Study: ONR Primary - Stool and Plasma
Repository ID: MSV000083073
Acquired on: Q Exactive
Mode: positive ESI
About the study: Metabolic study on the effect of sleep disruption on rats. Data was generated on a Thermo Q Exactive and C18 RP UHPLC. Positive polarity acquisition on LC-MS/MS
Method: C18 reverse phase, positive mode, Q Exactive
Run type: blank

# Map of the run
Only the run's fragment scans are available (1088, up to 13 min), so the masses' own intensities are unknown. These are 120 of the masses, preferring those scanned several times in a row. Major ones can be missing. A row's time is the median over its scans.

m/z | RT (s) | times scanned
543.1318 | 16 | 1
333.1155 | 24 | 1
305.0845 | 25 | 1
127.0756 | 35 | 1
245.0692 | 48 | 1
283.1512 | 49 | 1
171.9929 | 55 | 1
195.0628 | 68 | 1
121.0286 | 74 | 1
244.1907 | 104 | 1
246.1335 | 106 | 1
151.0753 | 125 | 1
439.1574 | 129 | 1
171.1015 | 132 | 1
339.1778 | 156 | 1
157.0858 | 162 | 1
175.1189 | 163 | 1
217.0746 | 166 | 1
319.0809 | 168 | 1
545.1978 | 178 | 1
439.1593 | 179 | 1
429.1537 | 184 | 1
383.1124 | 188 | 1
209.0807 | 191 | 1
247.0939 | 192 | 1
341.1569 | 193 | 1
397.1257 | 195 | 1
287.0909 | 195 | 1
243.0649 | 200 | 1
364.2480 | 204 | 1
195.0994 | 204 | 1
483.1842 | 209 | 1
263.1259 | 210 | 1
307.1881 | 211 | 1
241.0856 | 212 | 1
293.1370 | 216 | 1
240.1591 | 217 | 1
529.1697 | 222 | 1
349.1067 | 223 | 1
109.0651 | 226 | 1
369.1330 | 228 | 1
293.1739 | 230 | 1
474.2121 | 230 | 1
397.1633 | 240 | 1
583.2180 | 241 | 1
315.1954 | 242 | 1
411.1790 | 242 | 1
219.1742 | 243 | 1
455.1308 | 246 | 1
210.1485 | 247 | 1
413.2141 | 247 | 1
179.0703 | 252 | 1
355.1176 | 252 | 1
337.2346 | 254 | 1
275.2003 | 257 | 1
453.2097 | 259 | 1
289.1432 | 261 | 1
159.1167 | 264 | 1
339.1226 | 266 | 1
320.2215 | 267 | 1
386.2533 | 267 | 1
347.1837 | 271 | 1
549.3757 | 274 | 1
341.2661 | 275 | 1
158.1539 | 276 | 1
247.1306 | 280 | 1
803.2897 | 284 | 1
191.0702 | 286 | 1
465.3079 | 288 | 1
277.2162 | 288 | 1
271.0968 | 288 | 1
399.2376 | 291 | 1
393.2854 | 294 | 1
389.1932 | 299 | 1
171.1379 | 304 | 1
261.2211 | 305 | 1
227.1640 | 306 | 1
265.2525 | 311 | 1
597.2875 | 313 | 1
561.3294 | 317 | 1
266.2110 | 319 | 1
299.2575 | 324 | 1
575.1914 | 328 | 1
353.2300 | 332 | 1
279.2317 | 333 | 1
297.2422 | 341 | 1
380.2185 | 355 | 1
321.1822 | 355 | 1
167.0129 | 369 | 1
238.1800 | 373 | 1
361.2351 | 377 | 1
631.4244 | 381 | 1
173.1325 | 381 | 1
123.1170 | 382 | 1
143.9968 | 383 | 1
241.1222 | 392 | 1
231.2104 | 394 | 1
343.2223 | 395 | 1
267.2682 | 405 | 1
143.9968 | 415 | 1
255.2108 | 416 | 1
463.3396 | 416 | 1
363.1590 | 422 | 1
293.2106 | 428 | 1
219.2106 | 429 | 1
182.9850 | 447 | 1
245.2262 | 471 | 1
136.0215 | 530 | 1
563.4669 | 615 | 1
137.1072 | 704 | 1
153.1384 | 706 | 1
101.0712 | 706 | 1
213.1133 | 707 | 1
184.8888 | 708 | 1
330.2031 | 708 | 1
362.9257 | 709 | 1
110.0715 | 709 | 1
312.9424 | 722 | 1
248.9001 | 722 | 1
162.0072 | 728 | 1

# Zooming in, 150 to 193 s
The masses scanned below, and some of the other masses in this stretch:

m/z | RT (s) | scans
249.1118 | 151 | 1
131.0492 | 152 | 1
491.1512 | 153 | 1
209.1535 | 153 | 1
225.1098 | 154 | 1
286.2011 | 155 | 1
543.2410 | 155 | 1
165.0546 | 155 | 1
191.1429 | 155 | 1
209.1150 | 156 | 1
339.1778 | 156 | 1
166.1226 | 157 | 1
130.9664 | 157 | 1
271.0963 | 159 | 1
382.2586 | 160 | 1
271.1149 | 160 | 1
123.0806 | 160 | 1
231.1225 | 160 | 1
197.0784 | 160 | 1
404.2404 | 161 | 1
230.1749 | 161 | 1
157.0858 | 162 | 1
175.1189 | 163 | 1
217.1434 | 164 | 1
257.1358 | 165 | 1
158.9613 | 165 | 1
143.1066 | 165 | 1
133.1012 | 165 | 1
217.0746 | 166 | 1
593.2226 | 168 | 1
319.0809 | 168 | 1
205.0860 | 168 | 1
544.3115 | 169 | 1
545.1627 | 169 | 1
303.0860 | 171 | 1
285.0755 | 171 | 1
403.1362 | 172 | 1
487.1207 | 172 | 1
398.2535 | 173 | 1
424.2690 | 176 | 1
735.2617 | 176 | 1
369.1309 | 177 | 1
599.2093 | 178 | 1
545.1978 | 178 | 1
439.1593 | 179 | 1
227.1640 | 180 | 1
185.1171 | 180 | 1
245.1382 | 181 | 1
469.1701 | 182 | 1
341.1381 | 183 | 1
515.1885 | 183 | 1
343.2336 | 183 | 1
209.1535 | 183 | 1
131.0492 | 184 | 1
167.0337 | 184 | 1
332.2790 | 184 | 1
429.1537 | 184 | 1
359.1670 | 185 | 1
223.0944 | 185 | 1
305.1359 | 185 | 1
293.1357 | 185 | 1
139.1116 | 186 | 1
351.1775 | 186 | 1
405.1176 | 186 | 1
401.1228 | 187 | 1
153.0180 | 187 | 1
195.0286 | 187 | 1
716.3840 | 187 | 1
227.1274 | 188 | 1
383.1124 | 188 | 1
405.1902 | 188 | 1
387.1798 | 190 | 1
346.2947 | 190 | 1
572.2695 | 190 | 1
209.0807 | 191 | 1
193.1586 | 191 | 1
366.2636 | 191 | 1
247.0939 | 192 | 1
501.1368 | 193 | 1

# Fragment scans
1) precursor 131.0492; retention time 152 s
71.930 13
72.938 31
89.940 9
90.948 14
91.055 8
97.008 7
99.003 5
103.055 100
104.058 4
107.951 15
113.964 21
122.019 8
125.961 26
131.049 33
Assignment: The ion is C9H7O+.

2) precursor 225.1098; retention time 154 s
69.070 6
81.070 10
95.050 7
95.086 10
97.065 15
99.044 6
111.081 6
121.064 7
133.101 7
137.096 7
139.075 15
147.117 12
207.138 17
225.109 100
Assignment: Tentative composition C10H18NaO4+. This spectrum alone may not be enough to confirm it. (p = 0.75).
Peaks:
- 225.109 C10H18NaO4+ (precursor)
- 139.075 C8H11O2+
- 137.096 C9H13O+
- 133.101 C10H13+
- 121.064 C8H9O+
- 111.081 C7H11O+ (loss of C3H7NaO3)
- 99.044 C5H7O2+ (loss of C5H11NaO2)
- 97.065 C6H9O+ (loss of C4H9NaO3)
- 95.086 C7H11+ (loss of C3H7NaO4)
- 95.050 C6H7O+
- 81.070 C6H9+ (loss of C4H9NaO4)
- 69.070 C5H9+ (loss of C5H9NaO4)

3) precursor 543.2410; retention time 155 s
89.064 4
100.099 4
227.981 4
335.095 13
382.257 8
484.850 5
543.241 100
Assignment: Tentative composition C24H40NaO12+. (p = 0.85).
Peaks:
- 543.241 C24H40NaO12+ (precursor)
- 335.095 C11H20NaO10+

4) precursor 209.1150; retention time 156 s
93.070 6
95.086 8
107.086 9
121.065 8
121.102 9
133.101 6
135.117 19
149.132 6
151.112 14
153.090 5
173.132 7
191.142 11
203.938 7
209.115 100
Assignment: Tentative composition C10H18NaO3+. This spectrum alone may not be enough to confirm it. (p = 0.73).
Peaks:
- 209.115 C10H18NaO3+ (precursor)
- 153.090 C9H13O2+
- 151.112 C10H15O+
- 135.117 C10H15+
- 133.101 C10H13+
- 121.102 C9H13+
- 121.065 C8H9O+
- 107.086 C8H11+
- 95.086 C7H11+ (loss of C3H7NaO3)
- 93.070 C7H9+

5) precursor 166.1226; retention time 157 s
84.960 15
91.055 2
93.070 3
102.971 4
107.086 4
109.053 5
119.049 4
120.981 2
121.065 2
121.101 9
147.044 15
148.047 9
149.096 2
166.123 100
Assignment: The ion is C10H16NO+.

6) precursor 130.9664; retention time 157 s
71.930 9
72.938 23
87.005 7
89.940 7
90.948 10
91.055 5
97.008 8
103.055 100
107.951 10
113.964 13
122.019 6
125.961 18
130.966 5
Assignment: Probably not a sample metabolite as such: iron adduct ion, FeC2H5NO2+. (p = 0.97)

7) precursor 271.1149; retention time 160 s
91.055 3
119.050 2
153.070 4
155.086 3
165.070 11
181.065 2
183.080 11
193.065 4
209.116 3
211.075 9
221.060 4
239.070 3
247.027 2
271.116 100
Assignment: Fragments with one fitting formula: 155.086 C12H11+.

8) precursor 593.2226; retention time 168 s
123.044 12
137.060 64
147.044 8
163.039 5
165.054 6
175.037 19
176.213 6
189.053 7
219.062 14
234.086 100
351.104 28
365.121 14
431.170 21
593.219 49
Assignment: [M+Na]+ of C27H38O13; a weak lead is COc1cc(C(O)C(CO)Oc2c(OC)cc(CCCO)cc2OC)ccc1OC1OC(CO)C(O)C(O)C1O or something close to it. (p = 0.51).
Peaks:
- 593.219 C27H38NaO13+ (precursor)
- 431.170 C23H27O8+
- 365.121 C16H22NaO8+
- 234.086 C11H15NaO4+•
- 189.053 C9H10NaO3+
- 175.037 C8H8NaO3+
- 163.039 C9H7O3+
- 147.044 C9H7O2+
- 137.060 C8H9O2+
- 123.044 C7H7O2+
Possible structures for C27H38O13 [M+Na]+ (probability):
- COc1cc(C(O)C(CO)Oc2c(OC)cc(CCCO)cc2OC)ccc1OC1OC(CO)C(O)C(O)C1O 22%
- other 78%

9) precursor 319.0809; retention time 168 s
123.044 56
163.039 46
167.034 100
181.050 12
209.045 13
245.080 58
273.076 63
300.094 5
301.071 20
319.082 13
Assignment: [M+H]+ of C16H14O7; best candidate, uncertain: COc1cc(O)c2c(c1)OC(c1ccc(O)c(O)c1)C(O)C2=O. (p = 0.57). Likely class: Flavonoids.
Peaks:
- 319.082 C16H15O7+ (precursor)
- 301.071 C16H13O6+ (loss of H2O)
- 273.076 C15H13O5+ (loss of CH2O2)
- 245.080 C14H13O4+ (loss of C2H2O3)
- 209.045 C10H9O5+ (loss of C6H6O2)
- 181.050 C9H9O4+ (loss of C7H6O3)
- 167.034 C8H7O4+ (loss of C8H8O3)
- 163.039 C9H7O3+ (loss of C7H8O4)
- 123.044 C7H7O2+ (loss of C9H8O5)
Possible structures for C16H14O7 [M+H]+ (probability):
- COc1cc(O)c2c(c1)OC(c1ccc(O)c(O)c1)C(O)C2=O 57%
- Cc1c(O)cc2c(c1O)C(=O)C(O)C(c1ccc(O)c(O)c1)O2 11%
- Cc1c(O)cc(O)c2c1OC(c1ccc(O)c(O)c1)C(O)C2=O 5%
- other 27%

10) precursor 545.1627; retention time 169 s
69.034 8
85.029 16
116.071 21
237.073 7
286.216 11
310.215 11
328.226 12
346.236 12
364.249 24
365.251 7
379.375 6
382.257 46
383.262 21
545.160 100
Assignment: Fragments with one fitting formula: 116.071 C5H10NO2+, 85.029 C4H5O2+, 69.034 C4H5O+.

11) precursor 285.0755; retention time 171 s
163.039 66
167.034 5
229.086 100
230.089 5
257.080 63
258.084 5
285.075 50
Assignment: Level 3: C16H12O5 | [M+H]+ | Prunetin or isomer | COc1cc(O)c2c(=O)c(-c3ccc(O)cc3)coc2c1.
Peaks:
- 285.075 C16H13O5+ (precursor)
- 257.080 C15H13O4+ (loss of CO)
- 229.086 C14H13O3+ (loss of C2O2)
- 167.034 C8H7O4+ (loss of C8H6O)
- 163.039 C9H7O3+ (loss of C7H6O2)

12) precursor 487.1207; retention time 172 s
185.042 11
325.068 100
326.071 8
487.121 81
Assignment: [M+Na]+ of C22H24O11; a weak lead is COc1cc(OC2OC(CO)C(O)C(O)C2O)c2c(c1)OC(c1ccc(O)cc1)C(O)C2=O or something close to it. (p = 0.51).
Peaks:
- 487.121 C22H24NaO11+ (precursor)
- 325.068 C16H14NaO6+ (loss of C6H10O5)
- 185.042 C6H10NaO5+

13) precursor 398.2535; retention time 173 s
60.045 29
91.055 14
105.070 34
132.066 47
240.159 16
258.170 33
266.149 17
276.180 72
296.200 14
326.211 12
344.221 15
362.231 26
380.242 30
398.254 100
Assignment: C21H36NO6+; most likely C21H35NO6 as [M+H]+. No structure assigned. (p = 0.97).
Peaks:
- 398.254 C21H36NO6+ (precursor)
- 326.211 C21H28NO2+
- 276.180 C13H26NO5+ (loss of C8H10O)
- 258.170 C13H24NO4+ (loss of C8H12O2)
- 132.066 C5H10NO3+
- 105.070 C8H9+
- 91.055 C7H7+
- 60.045 C2H6NO+

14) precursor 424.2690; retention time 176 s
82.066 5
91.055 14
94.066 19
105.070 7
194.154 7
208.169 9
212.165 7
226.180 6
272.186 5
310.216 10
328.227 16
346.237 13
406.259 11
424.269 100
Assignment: The ion is C23H38NO6+. (p = 1.00).
Peaks:
- 424.269 C23H38NO6+ (precursor)
- 406.259 C23H36NO5+ (loss of H2O)
- 328.227 C21H30NO2+
- 310.216 C21H28NO+
- 272.186 C14H26NO4+ (loss of C9H12O2)
- 226.180 C13H24NO2+ (loss of C10H14O4)
- 212.165 C12H22NO2+
- 208.169 C13H22NO+
- 194.154 C12H20NO+
- 105.070 C8H9+
- 94.066 C6H8N+
- 91.055 C7H7+
- 82.066 C5H8N+

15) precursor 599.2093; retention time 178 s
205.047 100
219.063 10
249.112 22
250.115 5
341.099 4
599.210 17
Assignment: C29H36NaO12+; most likely C29H36O12 as [M+Na]+. No structure assigned. (p = 0.99).
Peaks:
- 599.210 C29H36NaO12+ (precursor)
- 341.099 C17H18NaO6+
- 249.112 C14H17O4+
- 219.063 C10H12NaO4+
- 205.047 C9H10NaO4+

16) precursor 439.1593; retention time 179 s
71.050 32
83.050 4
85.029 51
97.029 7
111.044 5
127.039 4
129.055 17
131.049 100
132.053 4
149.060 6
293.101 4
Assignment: [M+H-H2O]+ of C21H28O11; a weak lead is CC1OC(OCC2OC(OC(=O)C=Cc3ccccc3)C(O)C(O)C2O)C(O)C(O)C1O or something close to it. (p = 0.52). Likely class: Cinnamic acids and derivatives.
Peaks:
- 293.101 C15H17O6+ (loss of C6H10O4)
- 149.060 C9H9O2+
- 131.049 C9H7O+
- 129.055 C6H9O3+
- 127.039 C6H7O3+
- 111.044 C6H7O2+
- 97.029 C5H5O2+
- 85.029 C4H5O2+
- 83.050 C5H7O+
- 71.050 C4H7O+
Possible structures for C21H28O11 [M+H-H2O]+ (probability):
- CC1OC(OCC2OC(OC(=O)C=Cc3ccccc3)C(O)C(O)C2O)C(O)C(O)C1O 34%
- other 66%

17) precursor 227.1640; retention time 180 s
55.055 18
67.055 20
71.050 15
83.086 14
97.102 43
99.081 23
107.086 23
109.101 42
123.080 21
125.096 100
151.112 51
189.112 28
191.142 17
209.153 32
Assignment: The ion is C13H23O3+. (p = 1.00).
Peaks:
- 209.153 C13H21O2+ (loss of H2O)
- 191.142 C13H19O+ (loss of 2 H2O)
- 151.112 C10H15O+ (loss of C3H8O2)
- 125.096 C8H13O+ (loss of C5H10O2)
- 123.080 C8H11O+ (loss of C5H12O2)
- 109.101 C8H13+ (loss of C5H10O3)
- 107.086 C8H11+ (loss of C5H12O3)
- 99.081 C6H11O+ (loss of C7H12O2)
- 97.102 C7H13+ (loss of C6H10O3)
- 83.086 C6H11+ (loss of C7H12O3)
- 71.050 C4H7O+ (loss of C9H16O2)
- 67.055 C5H7+ (loss of C8H16O3)
- 55.055 C4H7+ (loss of C9H16O3)

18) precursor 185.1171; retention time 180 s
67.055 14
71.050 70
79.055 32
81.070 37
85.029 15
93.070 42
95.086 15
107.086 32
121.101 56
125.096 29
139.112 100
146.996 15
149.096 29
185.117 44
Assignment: C10H17O3+; most likely C10H16O3 as [M+H]+. No structure assigned. (p = 0.74).
Peaks:
- 185.117 C10H17O3+ (precursor)
- 149.096 C10H13O+ (loss of 2 H2O)
- 139.112 C9H15O+ (loss of CH2O2)
- 125.096 C8H13O+ (loss of C2H4O2)
- 121.101 C9H13+ (loss of CH2O2 + H2O)
- 107.086 C8H11+ (loss of C2H6O3)
- 95.086 C7H11+ (loss of C3H6O3)
- 93.070 C7H9+ (loss of C3H8O3)
- 85.029 C4H5O2+ (loss of C6H12O)
- 81.070 C6H9+ (loss of C4H8O3)
- 79.055 C6H7+ (loss of C4H10O3)
- 71.050 C4H7O+ (loss of C6H10O2)
- 67.055 C5H7+ (loss of C5H10O3)

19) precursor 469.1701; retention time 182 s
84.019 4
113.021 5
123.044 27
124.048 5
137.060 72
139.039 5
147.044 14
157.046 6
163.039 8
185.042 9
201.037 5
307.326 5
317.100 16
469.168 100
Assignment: Fragments with one fitting formula: 139.039 C7H7O3+, 123.044 C7H7O2+.

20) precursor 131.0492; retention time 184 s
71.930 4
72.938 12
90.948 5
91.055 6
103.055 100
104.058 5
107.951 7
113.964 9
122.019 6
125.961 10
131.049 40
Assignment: The ion is C9H7O+. (p = 0.99).
Peaks:
- 131.049 C9H7O+ (precursor)
- 103.055 C8H7+ (loss of CO)

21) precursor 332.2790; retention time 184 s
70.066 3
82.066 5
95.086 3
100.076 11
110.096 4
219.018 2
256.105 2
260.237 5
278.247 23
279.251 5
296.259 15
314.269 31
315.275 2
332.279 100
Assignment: C18H38NO4+; most likely C18H37NO4 as [M+H]+. No structure assigned. (p = 0.93).
Peaks:
- 332.279 C18H38NO4+ (precursor)
- 314.269 C18H36NO3+ (loss of H2O)
- 296.259 C18H34NO2+ (loss of 2 H2O)
- 260.237 C18H30N+
- 110.096 C7H12N+
- 100.076 C5H10NO+
- 95.086 C7H11+
- 82.066 C5H8N+
- 70.066 C4H8N+

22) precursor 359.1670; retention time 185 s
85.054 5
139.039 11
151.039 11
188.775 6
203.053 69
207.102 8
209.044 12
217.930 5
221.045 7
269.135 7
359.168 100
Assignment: Fragments with one fitting formula: 151.039 C8H7O3+, 139.039 C7H7O3+. Ranked ion formulas (unconfirmed): C21H27O3S+ 0.27; C15H28NaO8+ 0.11.

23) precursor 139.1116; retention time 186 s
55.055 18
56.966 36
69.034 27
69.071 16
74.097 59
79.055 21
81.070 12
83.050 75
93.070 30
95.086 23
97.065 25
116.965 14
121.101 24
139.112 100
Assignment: The ion is C9H15O+. (p = 1.00).
Peaks:
- 139.112 C9H15O+ (precursor)
- 121.101 C9H13+ (loss of H2O)
- 97.065 C6H9O+ (loss of C3H6)
- 95.086 C7H11+ (loss of C2H4O)
- 93.070 C7H9+ (loss of C2H6O)
- 83.050 C5H7O+ (loss of C4H8)
- 81.070 C6H9+ (loss of C3H6O)
- 79.055 C6H7+ (loss of C3H8O)
- 69.071 C5H9+ (loss of C4H6O)
- 69.034 C4H5O+ (loss of C5H10)
- 55.055 C4H7+ (loss of C5H8O)

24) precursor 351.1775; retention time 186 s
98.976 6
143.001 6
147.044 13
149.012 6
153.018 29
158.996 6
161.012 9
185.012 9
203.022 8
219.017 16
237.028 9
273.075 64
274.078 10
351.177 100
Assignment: Tentative composition C17H28NaO6+. Another ion of the same compound would help confirm this.

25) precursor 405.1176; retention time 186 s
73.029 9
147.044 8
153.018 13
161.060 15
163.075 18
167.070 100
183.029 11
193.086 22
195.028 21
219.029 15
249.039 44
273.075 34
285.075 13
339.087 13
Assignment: Tentative composition C20H21O9+. (p = 0.74).
Peaks:
- 339.087 C19H15O6+
- 285.075 C16H13O5+ (loss of C4H8O4)
- 249.039 C12H9O6+ (loss of C8H12O3)
- 219.029 C11H7O5+ (loss of C9H14O4)
- 195.028 C9H7O5+
- 193.086 C11H13O3+
- 183.029 C8H7O5+
- 167.070 C9H11O3+
- 163.075 C10H11O2+
- 161.060 C10H9O2+
- 153.018 C7H5O4+
- 147.044 C9H7O2+
- 73.029 C3H5O2+
Possible structures for C20H20O9 [M+H]+ (probability):
- Naringenin-7-O-xylopyranoside, O=C1CC(c2ccc(O)cc2)Oc2cc(OC3OCC(O)C(O)C3O)cc(O)c21 8%
- O=C1CC(c2ccc(O)cc2)Oc2cc(O)c(C3OCC(O)C(O)C3O)c(O)c21 4%
- Chalconaringenin 2'-xyloside, O=C(C=Cc1ccc(O)cc1)c1c(O)cc(O)cc1OC1OCC(O)C(O)C1O 4%
- other 84%

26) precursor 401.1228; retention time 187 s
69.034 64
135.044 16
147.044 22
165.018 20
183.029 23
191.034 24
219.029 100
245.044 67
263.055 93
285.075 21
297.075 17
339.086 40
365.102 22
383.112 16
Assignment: C21H21O8+; most likely C21H20O8 as [M+H]+. No structure assigned. (p = 0.78).
Peaks:
- 383.112 C21H19O7+ (loss of H2O)
- 365.102 C21H17O6+ (loss of 2 H2O)
- 339.086 C19H15O6+ (loss of C2H6O2)
- 297.075 C17H13O5+ (loss of C4H8O3)
- 285.075 C16H13O5+ (loss of C5H8O3)
- 263.055 C13H11O6+ (loss of C8H10O2)
- 245.044 C13H9O5+ (loss of C8H12O3)
- 219.029 C11H7O5+ (loss of C10H14O3)
- 191.034 C10H7O4+
- 183.029 C8H7O5+
- 165.018 C8H5O4+
- 147.044 C9H7O2+
- 135.044 C8H7O2+
- 69.034 C4H5O+
Possible structures (probability):
- CC1OC(c2c(O)cc(O)c3c2OC(c2ccc(O)cc2)CC3=O)C(O)C(O)C1O as [M+H-H2O]+ 5%
- O=C1CC(c2ccc(O)cc2)Oc2c1c(O)cc1c2C2OC(CO)C(O)CC2O1 as [M+H]+ 4%
- O=C1CC(c2ccc(O)cc2)Oc2cc3c(c(O)c21)C1OC(CO)C(O)CC1O3 as [M+H]+ 3%
- CC1OC(c2c(O)cc3c(c2O)C(=O)CC(c2ccc(O)cc2)O3)C(O)C(O)C1O as [M+H-H2O]+ 3%
- other 85%

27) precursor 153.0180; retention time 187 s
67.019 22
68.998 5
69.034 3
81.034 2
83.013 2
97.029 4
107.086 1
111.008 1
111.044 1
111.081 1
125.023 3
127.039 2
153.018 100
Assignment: The ion is C7H5O4+. (p = 1.00).
Peaks:
- 153.018 C7H5O4+ (precursor)
- 125.023 C6H5O3+ (loss of CO)
- 111.008 C5H3O3+ (loss of C2H2O)
- 97.029 C5H5O2+ (loss of C2O2)
- 83.013 C4H3O2+ (loss of C3H2O2)
- 81.034 C5H5O+ (loss of C2O3)
- 69.034 C4H5O+ (loss of C3O3)
- 68.998 C3HO2+ (loss of C4H4O2)
- 67.019 C4H3O+ (loss of C3H2O3)
Possible structures for C7H6O5 [M+H-H2O]+ (probability):
- Phloroglucinol carboxylic acid, O=C(O)c1c(O)cc(O)cc1O 18%
- 4-hydroxy-2-methyl-6-oxopyran-3-carboxylic acid, Cc1oc(=O)cc(O)c1C(=O)O 8%
- other 74%

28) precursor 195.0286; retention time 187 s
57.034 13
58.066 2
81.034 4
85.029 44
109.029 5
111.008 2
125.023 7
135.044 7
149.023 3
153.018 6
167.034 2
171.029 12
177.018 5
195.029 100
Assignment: C9H7O5+; most likely C9H6O5 as [M+H]+. No structure assigned.

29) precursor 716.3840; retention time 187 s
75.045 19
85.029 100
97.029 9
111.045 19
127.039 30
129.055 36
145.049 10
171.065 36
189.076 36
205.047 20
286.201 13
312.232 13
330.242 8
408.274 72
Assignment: Tentative composition C35H58NO14+. (p = 0.58).
Peaks:
- 408.274 C23H38NO5+
- 330.242 C21H32NO2+
- 312.232 C21H30NO+
- 286.201 C15H28NO4+
- 189.076 C8H13O5+
- 171.065 C8H11O4+
- 145.049 C6H9O4+
- 129.055 C6H9O3+
- 127.039 C6H7O3+
- 111.045 C6H7O2+
- 97.029 C5H5O2+
- 85.029 C4H5O2+
- 75.045 C3H7O2+

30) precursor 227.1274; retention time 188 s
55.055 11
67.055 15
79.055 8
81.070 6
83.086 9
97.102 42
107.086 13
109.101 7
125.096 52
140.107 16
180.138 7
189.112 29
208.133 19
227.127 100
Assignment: The ion is C12H19O4+. Possibly formed in the source. (p = 1.00).
Peaks:
- 227.127 C12H19O4+ (precursor)
- 189.112 C9H17O4+ (loss of C3H2)
- 125.096 C8H13O+ (loss of C4H6O3)
- 109.101 C8H13+ (loss of C4H6O4)
- 107.086 C8H11+ (loss of C4H8O4)
- 97.102 C7H13+ (loss of C5H6O4)
- 83.086 C6H11+ (loss of C6H8O4)
- 81.070 C6H9+ (loss of C6H10O4)
- 79.055 C6H7+ (loss of C6H12O4)
- 67.055 C5H7+ (loss of C7H12O4)
- 55.055 C4H7+ (loss of C8H12O4)

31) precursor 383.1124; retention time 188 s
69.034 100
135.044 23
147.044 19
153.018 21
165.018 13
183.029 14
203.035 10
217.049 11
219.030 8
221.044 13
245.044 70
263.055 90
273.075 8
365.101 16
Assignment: Appears at about the same time as scan 26, and the two masses fit one molecule, C21H20O8, as [M+H]+ there and [M+H-H2O]+ here. That would make the ion C21H19O7+.
Peaks:
- 263.055 C13H11O6+ (loss of C8H8O)
- 245.044 C13H9O5+ (loss of C8H10O2)
- 221.044 C11H9O5+ (loss of C10H10O2)
- 219.030 C11H7O5+ (loss of C10H12O2)
- 217.049 C12H9O4+ (loss of C9H10O3)
- 203.035 C11H7O4+ (loss of C10H12O3)
- 183.029 C8H7O5+
- 165.018 C8H5O4+
- 153.018 C7H5O4+
- 147.044 C9H7O2+
- 135.044 C8H7O2+
- 69.034 C4H5O+

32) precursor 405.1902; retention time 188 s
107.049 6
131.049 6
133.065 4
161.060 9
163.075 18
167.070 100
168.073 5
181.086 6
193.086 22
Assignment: The ion is C22H29O7+. (p = 1.00).
Peaks:
- 193.086 C11H13O3+
- 181.086 C10H13O3+
- 167.070 C9H11O3+
- 163.075 C10H11O2+
- 161.060 C10H9O2+
- 133.065 C9H9O+
- 131.049 C9H7O+
- 107.049 C7H7O+

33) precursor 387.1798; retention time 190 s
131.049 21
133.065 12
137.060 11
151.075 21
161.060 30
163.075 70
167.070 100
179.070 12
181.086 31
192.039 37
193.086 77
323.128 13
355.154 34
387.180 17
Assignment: The ion is C22H27O6+. (p = 0.95).
Peaks:
- 387.180 C22H27O6+ (precursor)
- 355.154 C21H23O5+ (loss of CH4O)
- 323.128 C20H19O4+
- 193.086 C11H13O3+ (loss of C11H14O3)
- 181.086 C10H13O3+
- 179.070 C10H11O3+
- 167.070 C9H11O3+
- 163.075 C10H11O2+
- 161.060 C10H9O2+
- 151.075 C9H11O2+
- 137.060 C8H9O2+
- 133.065 C9H9O+
- 131.049 C9H7O+
Possible structures for C22H28O7 [M+H-H2O]+ (probability):
- COCC=Cc1ccc(OC(CO)Cc2cc(OC)c(O)c(OC)c2)c(OC)c1 (in silico) 12%
- COCC=Cc1ccc(OC(COC)C(O)c2ccc(O)c(OC)c2)c(OC)c1 8%
- other 80%

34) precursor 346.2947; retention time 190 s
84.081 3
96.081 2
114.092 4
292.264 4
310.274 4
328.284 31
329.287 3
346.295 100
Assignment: C19H40NO4+; most likely C19H39NO4 as [M+H]+. No structure assigned. (p = 0.90).
Peaks:
- 346.295 C19H40NO4+ (precursor)
- 328.284 C19H38NO3+ (loss of H2O)
- 310.274 C19H36NO2+ (loss of 2 H2O)
- 292.264 C19H34NO+ (loss of 3 H2O)
- 114.092 C6H12NO+
- 96.081 C6H10N+
- 84.081 C5H10N+

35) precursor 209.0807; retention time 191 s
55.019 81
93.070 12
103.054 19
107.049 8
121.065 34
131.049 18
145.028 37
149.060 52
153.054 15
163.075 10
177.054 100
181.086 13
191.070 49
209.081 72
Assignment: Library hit: Sinapaldehyde; C11H12O4; [M+H]+; COc1cc(C=CC=O)cc(OC)c1O.
Peaks:
- 209.081 C11H13O4+ (precursor)
- 191.070 C11H11O3+ (loss of H2O)
- 177.054 C10H9O3+ feruloyl acylium
- 153.054 C8H9O3+ (*c1cc(OC)c(O)c(OC)c1)
- 149.060 C9H9O2+ (loss of C2H4O2)
- 145.028 C9H5O2+
- 131.049 C9H7O+ (loss of C2H6O3)
- 121.065 C8H9O+ (loss of C3H4O3)
- 107.049 C7H7O+ (loss of C4H6O3)
- 103.054 C8H7+ (loss of C3H6O4)
- 93.070 C7H9+ (loss of C4H4O4)
- 55.019 C3H3O+ (loss of C8H10O3)

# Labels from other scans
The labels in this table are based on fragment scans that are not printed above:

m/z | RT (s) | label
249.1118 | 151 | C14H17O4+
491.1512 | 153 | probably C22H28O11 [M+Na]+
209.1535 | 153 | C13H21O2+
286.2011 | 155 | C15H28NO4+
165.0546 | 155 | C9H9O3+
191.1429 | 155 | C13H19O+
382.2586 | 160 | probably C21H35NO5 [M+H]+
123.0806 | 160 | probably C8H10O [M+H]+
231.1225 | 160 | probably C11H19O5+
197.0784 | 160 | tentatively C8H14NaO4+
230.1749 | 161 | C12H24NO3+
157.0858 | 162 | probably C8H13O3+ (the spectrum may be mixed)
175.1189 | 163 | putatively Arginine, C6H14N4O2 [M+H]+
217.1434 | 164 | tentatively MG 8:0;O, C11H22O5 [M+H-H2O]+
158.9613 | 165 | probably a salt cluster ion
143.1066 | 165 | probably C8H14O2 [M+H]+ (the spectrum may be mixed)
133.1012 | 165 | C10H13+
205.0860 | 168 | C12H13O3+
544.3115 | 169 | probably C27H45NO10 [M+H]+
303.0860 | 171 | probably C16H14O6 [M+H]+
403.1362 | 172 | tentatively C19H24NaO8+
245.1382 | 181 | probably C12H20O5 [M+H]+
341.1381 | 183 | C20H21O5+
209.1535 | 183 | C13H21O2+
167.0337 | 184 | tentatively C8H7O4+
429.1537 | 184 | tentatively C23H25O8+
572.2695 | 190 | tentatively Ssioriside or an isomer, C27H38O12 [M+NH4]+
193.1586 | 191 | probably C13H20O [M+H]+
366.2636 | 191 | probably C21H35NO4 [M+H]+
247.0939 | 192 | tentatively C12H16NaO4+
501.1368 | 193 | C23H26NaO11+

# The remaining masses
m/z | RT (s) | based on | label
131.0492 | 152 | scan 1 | probably C9H7O+
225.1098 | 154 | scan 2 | tentatively C10H18NaO4+
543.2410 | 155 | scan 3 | tentatively C24H40NaO12+
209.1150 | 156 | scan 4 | tentatively C10H18NaO3+
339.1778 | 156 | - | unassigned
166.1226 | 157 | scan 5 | probably C10H16NO+
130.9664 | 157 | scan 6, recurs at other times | probably an iron adduct ion (perhaps background, or a peak's tail)
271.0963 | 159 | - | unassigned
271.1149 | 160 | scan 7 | unassigned
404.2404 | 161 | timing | probably [M+Na]+ of the molecule that gives 382.2586 (C21H35NO5)
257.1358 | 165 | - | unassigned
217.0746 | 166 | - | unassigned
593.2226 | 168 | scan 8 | tentatively COc1cc(C(O)C(CO)Oc2c(OC)cc(CCCO)cc2OC)ccc1OC1OC(CO)C(O)C(O)C1O or an isomer, C27H38O13 [M+Na]+
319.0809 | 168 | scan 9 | tentatively COc1cc(O)c2c(c1)OC(c1ccc(O)c(O)c1)C(O)C2=O, C16H14O7 [M+H]+
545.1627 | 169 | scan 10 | unassigned
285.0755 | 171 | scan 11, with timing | tentatively Prunetin or an isomer, C16H12O5 [M+H]+, though it may just be [M+H-H2O]+ of the molecule that gives 303.0860 (C16H14O6)
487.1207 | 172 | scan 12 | tentatively COc1cc(OC2OC(CO)C(O)C(O)C2O)c2c(c1)OC(c1ccc(O)cc1)C(O)C2=O or an isomer, C22H24O11 [M+Na]+
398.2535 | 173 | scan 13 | probably C21H35NO6 [M+H]+
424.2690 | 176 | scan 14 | C23H38NO6+
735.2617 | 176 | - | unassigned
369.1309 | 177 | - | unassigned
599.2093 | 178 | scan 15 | probably C29H36O12 [M+Na]+
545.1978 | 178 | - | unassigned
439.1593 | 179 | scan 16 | tentatively CC1OC(OCC2OC(OC(=O)C=Cc3ccccc3)C(O)C(O)C2O)C(O)C(O)C1O or an isomer, C21H28O11 [M+H-H2O]+
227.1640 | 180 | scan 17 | C13H23O3+
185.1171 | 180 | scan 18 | probably C10H16O3 [M+H]+
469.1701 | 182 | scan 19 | unassigned
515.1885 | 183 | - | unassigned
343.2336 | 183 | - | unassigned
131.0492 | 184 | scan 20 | C9H7O+
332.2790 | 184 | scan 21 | probably C18H37NO4 [M+H]+
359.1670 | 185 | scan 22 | unassigned
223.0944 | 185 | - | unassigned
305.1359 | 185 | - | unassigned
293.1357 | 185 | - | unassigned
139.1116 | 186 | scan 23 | C9H15O+
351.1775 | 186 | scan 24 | tentatively C17H28NaO6+
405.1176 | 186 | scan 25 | tentatively C20H21O9+
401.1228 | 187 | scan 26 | probably C21H20O8 [M+H]+
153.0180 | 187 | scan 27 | C7H5O4+
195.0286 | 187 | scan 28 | probably C9H6O5 [M+H]+
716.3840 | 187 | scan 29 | tentatively C35H58NO14+
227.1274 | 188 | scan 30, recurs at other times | C12H19O4+ (perhaps background, or a peak's tail)
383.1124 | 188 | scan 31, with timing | probably [M+H-H2O]+ of the molecule that gives 401.1228 (C21H20O8)
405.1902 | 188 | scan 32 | C22H29O7+
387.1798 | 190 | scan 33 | C22H27O6+
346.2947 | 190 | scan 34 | probably C19H39NO4 [M+H]+
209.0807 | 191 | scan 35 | putatively Sinapaldehyde, C11H12O4 [M+H]+

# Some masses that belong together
- At 160 s, 2 masses probably come from one molecule, C21H35NO5: 382.2586 [M+H]+ and 404.2404 [M+Na]+.
- At 187 s, 2 masses probably come from one molecule, C21H20O8: 401.1228 [M+H]+ and 383.1124 [M+H-H2O]+.